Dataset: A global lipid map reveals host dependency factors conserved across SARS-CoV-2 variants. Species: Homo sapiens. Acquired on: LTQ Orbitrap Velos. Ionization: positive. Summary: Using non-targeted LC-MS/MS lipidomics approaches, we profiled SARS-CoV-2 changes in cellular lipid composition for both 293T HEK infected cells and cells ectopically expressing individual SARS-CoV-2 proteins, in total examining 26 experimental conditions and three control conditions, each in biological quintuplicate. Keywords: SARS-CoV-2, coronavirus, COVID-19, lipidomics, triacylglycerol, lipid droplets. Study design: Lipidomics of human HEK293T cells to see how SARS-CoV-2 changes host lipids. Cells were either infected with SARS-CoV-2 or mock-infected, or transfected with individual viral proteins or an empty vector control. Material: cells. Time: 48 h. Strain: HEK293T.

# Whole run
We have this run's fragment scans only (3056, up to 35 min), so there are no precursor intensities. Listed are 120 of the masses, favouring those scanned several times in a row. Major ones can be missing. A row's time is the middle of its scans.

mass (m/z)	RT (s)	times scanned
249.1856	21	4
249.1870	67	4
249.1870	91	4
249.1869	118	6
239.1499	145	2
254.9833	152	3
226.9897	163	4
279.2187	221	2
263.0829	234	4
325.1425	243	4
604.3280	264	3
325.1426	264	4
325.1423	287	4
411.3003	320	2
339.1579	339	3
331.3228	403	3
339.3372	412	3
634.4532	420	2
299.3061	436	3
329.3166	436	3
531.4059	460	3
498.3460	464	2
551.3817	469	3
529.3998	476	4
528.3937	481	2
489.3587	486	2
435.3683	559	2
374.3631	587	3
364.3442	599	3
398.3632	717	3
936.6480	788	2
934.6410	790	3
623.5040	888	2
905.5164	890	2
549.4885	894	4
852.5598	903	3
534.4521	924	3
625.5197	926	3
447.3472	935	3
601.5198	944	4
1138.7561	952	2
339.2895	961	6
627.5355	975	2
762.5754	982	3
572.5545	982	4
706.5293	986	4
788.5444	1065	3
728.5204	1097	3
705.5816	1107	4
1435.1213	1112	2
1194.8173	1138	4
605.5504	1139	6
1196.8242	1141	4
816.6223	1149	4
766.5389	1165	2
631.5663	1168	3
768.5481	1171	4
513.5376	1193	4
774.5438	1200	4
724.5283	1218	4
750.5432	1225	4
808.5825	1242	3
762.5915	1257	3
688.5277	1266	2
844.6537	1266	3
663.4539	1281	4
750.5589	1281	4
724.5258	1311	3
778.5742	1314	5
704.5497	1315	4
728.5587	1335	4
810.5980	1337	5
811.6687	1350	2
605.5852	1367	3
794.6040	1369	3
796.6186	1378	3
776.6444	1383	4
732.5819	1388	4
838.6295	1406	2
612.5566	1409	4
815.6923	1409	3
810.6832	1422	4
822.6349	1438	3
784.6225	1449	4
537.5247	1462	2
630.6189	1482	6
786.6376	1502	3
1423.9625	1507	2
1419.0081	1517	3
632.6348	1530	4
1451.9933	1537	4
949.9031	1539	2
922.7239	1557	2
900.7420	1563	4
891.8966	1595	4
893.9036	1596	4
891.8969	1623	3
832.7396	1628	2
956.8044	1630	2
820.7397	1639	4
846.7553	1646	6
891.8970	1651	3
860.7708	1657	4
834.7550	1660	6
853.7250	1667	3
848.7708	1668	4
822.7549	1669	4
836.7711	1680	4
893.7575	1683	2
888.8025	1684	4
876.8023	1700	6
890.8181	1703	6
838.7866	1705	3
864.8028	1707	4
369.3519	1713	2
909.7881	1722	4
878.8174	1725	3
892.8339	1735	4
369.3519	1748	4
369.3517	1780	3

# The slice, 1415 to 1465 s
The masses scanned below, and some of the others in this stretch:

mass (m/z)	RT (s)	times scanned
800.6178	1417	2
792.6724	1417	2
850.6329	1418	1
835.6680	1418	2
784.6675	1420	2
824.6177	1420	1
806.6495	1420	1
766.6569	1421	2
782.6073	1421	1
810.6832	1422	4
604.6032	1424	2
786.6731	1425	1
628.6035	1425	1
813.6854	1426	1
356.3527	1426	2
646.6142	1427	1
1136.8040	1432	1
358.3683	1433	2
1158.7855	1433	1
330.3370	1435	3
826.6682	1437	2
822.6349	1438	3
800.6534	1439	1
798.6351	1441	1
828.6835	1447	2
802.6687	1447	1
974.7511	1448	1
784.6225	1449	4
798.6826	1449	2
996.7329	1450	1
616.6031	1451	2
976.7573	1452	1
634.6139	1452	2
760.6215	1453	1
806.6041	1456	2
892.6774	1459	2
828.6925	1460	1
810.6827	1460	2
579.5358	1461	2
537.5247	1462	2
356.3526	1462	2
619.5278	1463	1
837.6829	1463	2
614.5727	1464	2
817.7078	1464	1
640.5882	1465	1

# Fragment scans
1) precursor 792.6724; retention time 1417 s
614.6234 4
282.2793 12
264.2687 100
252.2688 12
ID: Probably HexCer 42:2;O2, C48H91NO8, as [M+H-H2O]+.
Annotated peaks: 614.6234: C42H80NO+; 282.2793: C18H36NO+; 264.2687: C18H34N+; 252.2688: C17H34N+

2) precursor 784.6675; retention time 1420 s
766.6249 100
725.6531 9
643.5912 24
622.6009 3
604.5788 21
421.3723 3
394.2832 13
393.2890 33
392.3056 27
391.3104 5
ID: Tentative composition C46H90NO8+. A better scan would help confirm this.

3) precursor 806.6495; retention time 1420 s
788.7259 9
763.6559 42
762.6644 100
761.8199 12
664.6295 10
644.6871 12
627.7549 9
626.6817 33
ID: Tentative composition C46H89NNaO8+. Another ion of the same compound would help confirm this.

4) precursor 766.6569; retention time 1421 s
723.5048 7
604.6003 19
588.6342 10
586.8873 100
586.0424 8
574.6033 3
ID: Ion formula C46H88NO7+; adduct and structure open. A better scan would help confirm this. Much of the strong signal is not assigned to this ion.

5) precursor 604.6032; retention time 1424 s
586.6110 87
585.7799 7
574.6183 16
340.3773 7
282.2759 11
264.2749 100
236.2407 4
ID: Tentative composition C40H78NO2+. Much of the strong signal is not assigned to this ion.

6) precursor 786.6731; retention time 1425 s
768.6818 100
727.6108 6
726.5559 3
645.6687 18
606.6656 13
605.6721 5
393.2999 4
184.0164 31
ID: Tentative composition C46H90NO8+. What was isolated is the M+2 isotope of that ion.

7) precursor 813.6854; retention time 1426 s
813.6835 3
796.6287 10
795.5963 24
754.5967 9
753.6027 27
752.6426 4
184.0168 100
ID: Probably SM 42:2;O2, C47H93N2O6P, as [M+H]+. A better scan would help confirm this.
Annotated peaks: 813.6835: C47H94N2O6P+ (precursor); 753.6027: C44H84NO6P+•; 184.0168: C7H7NO3P+

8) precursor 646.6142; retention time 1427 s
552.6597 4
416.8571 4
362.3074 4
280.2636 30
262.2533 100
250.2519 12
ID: Ion C42H80NO3+, likely [M+H]+ of C42H79NO3; structure open. A better scan would help confirm this.
Annotated peaks: 280.2636: C18H34NO+; 262.2533: C18H32N+

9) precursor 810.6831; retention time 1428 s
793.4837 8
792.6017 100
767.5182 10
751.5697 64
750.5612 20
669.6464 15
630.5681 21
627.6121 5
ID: Tentative composition C48H92NO8+. A better scan would help confirm this. Much of the strong signal is not assigned to this ion.

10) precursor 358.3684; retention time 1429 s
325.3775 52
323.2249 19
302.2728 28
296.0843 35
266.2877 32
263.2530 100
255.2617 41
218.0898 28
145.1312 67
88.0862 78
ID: Tentative composition C22H48NO2+. A better scan would help confirm this. Much of the strong signal is not assigned to this ion.

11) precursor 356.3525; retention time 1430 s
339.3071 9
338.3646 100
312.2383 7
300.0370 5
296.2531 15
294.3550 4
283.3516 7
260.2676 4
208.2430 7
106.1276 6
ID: Ion formula C22H46NO2+; adduct and structure open. Much of the strong signal is not assigned to this ion.

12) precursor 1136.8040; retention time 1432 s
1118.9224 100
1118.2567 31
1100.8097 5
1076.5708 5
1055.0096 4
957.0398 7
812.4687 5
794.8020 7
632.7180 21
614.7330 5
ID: Tentative composition C60H114NO18+. A better scan would help confirm this. Much of the strong signal is not assigned to this ion.

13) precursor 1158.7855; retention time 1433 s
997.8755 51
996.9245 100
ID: Tentative composition C60H113NNaO18+. Another ion of the same compound would help confirm this.

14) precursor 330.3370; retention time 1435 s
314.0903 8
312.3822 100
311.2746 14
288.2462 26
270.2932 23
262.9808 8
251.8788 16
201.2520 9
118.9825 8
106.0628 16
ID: Tentative composition C20H44NO2+. Much of the strong signal is not assigned to this ion.

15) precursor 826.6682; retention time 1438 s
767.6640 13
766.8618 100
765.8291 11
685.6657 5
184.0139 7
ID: Tentative composition C48H93NO7P+. A better scan would help confirm this. Much of the strong signal is not assigned to this ion.

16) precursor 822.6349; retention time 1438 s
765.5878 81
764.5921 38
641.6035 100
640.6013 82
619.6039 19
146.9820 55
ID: Tentative composition C46H90NNaO7P+. Likely class: Glycerophospholipids. A better scan would help confirm this.
Annotated peaks: 764.5921: C43H84NNaO6P+; 619.6039: C41H79O3+; 146.9820: C2H5NaO4P+

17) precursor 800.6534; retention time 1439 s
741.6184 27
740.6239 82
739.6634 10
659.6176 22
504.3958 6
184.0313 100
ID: Probably PC O-38:2, C46H90NO7P, as [M+H]+. A better scan would help confirm this.
Annotated peaks: 741.6184: C44H86O6P+

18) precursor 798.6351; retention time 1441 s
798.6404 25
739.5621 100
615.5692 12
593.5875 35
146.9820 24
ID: Probably PC O-36:0, C44H90NO7P, as [M+Na]+.
Annotated peaks: 798.6404: C44H90NNaO7P+ (precursor); 739.5621: C41H81NaO7P+; 615.5692: C39H76NaO3+; 593.5875: C39H77O3+; 146.9820: C2H5NaO4P+

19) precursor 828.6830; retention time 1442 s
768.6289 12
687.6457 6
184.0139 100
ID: Ion C48H95NO7P+, likely [M+H]+ of C48H94NO7P; structure open. A better scan would help confirm this.
Annotated peaks: 768.6289: C45H87NO6P+

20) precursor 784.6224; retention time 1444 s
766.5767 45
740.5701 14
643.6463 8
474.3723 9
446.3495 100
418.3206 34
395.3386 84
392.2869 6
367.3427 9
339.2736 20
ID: Tentative composition C45H87NO7P+. A better scan would help confirm this.

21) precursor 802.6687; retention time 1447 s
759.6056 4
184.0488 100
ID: Tentative composition C46H93NO7P+. Likely class: Glycerophospholipids. A better scan would help confirm this.

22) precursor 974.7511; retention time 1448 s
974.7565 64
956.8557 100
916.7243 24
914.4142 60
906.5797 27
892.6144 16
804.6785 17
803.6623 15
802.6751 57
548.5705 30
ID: Tentative composition C54H104NO13+. A better scan would help confirm this.

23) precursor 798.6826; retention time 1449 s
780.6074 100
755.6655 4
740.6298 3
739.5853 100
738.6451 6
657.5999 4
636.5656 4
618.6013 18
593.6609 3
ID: Tentative composition C47H92NO8+. A better scan would help confirm this. Much of the strong signal is not assigned to this ion.

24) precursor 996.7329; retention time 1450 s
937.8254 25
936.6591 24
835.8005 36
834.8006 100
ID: Tentative composition C54H103NNaO13+. A better scan would help confirm this.

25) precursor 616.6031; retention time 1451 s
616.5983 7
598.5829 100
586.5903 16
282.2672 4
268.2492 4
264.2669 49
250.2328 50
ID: Tentative composition C41H78NO2+. Much of the strong signal is not assigned to this ion.

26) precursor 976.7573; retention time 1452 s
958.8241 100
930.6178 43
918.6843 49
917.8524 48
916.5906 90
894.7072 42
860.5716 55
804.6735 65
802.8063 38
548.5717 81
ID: Tentative composition C54H104NO13+. What was isolated is the M+2 isotope of that ion.

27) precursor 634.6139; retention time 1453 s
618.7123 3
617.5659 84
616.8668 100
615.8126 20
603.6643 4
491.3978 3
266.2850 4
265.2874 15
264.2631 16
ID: Tentative composition C41H80NO3+. Much of the strong signal is not assigned to this ion.

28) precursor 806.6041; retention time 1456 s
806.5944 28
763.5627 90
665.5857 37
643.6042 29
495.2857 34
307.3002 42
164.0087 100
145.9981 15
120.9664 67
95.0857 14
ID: Tentative composition C45H86NNaO7P+.
Annotated peaks: 763.5627: C43H81NaO7P+; 643.6042: C43H79O3+; 495.2857: C25H45NaO6P+; 307.3002: C21H39O+; 164.0087: C2H8NNaO4P+; 145.9981: C2H6NNaO3P+; 95.0857: C7H11+

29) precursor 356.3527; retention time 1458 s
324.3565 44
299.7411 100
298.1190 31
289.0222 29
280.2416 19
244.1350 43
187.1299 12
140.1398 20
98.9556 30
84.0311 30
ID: Tentative composition C22H46NO2+. Much of the strong signal is not assigned to this ion.

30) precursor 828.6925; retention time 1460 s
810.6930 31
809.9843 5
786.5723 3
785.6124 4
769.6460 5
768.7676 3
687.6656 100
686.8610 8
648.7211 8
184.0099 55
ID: Probably HexCer 42:0;O4, C48H95NO10, as [M+H-H2O]+. A better scan would help confirm this.
Annotated peaks: 687.6656: C46H87O3+; 184.0099: C3H6NO8+

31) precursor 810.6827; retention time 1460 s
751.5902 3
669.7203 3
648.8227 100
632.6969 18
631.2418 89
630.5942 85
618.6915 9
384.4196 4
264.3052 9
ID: Tentative composition C48H92NO8+. Much of the strong signal is not assigned to this ion.

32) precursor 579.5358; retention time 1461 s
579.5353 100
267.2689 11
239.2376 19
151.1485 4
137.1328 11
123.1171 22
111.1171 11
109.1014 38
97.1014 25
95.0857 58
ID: Tentative composition C37H71O4+.
Annotated peaks: 579.5353: C37H71O4+ (precursor); 267.2689: C18H35O+; 239.2376: C16H31O+; 151.1485: C11H19+; 137.1328: C10H17+; 123.1171: C9H15+; 111.1171: C8H15+; 109.1014: C8H13+; 97.1014: C7H13+; 95.0857: C7H11+

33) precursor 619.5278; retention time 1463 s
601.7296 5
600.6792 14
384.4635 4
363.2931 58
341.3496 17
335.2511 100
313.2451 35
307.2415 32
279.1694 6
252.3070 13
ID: Tentative composition C37H72NaO5+. Another ion of the same compound would help confirm this.

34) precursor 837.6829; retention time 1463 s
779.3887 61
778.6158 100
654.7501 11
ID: Ion formula C47H95N2NaO6P+; adduct and structure open. A better scan would help confirm this.

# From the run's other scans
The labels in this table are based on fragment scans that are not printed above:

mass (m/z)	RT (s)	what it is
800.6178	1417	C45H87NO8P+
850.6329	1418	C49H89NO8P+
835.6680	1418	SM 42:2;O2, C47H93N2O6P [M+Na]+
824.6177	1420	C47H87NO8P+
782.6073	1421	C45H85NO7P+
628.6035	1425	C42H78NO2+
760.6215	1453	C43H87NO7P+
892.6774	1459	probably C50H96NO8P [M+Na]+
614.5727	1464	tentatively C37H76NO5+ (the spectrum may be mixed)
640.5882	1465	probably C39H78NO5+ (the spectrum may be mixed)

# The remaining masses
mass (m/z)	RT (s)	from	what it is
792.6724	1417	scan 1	likely HexCer 42:2;O2, C48H91NO8 [M+H-H2O]+
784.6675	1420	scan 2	tentatively C46H90NO8+
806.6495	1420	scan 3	tentatively C46H89NNaO8+
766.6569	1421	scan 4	probably C46H88NO7+ (the spectrum may be mixed)
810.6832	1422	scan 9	tentatively C48H92NO8+ (the spectrum may be mixed)
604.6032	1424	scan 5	tentatively C40H78NO2+ (the spectrum may be mixed)
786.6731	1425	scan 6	perhaps an isotope peak of C46H90NO8+
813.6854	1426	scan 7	likely SM 42:2;O2, C47H93N2O6P [M+H]+
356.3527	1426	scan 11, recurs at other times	probably C22H46NO2+ (the spectrum may be mixed) (perhaps background, or a peak's tail)
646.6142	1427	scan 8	probably C42H79NO3 [M+H]+
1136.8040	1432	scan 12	tentatively C60H114NO18+ (the spectrum may be mixed)
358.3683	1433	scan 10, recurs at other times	tentatively C22H48NO2+ (the spectrum may be mixed) (perhaps background, or a peak's tail)
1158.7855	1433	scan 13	tentatively C60H113NNaO18+
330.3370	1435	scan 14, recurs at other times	tentatively C20H44NO2+ (the spectrum may be mixed) (perhaps background, or a peak's tail)
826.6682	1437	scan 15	tentatively C48H93NO7P+ (the spectrum may be mixed)
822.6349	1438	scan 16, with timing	probably [M+Na]+ of the molecule that gives 800.6534 (likely PC O-38:2)
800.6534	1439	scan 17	likely PC O-38:2, C46H90NO7P [M+H]+
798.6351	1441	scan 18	likely PC O-36:0, C44H90NO7P [M+Na]+
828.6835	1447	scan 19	probably C48H94NO7P [M+H]+
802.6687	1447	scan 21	tentatively C46H93NO7P+
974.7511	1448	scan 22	tentatively C54H104NO13+
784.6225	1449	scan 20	tentatively C45H87NO7P+
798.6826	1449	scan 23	tentatively C47H92NO8+ (the spectrum may be mixed)
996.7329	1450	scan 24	tentatively C54H103NNaO13+
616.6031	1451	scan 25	tentatively C41H78NO2+ (the spectrum may be mixed)
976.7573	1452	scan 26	perhaps an isotope peak of C54H104NO13+
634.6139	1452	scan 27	tentatively C41H80NO3+ (the spectrum may be mixed)
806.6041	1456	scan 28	tentatively C45H86NNaO7P+
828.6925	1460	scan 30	likely HexCer 42:0;O4, C48H95NO10 [M+H-H2O]+
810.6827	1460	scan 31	tentatively C48H92NO8+ (the spectrum may be mixed)
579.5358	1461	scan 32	tentatively C37H71O4+
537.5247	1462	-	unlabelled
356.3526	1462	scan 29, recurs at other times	tentatively C22H46NO2+ (the spectrum may be mixed) (perhaps background, or a peak's tail)
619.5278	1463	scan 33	tentatively C37H72NaO5+
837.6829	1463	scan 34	probably C47H95N2NaO6P+
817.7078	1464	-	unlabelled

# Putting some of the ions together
- At 1439 s, 2 masses probably come from one molecule, likely PC O-38:2 (C46H90NO7P): 800.6534 [M+H]+ and 822.6349 [M+Na]+.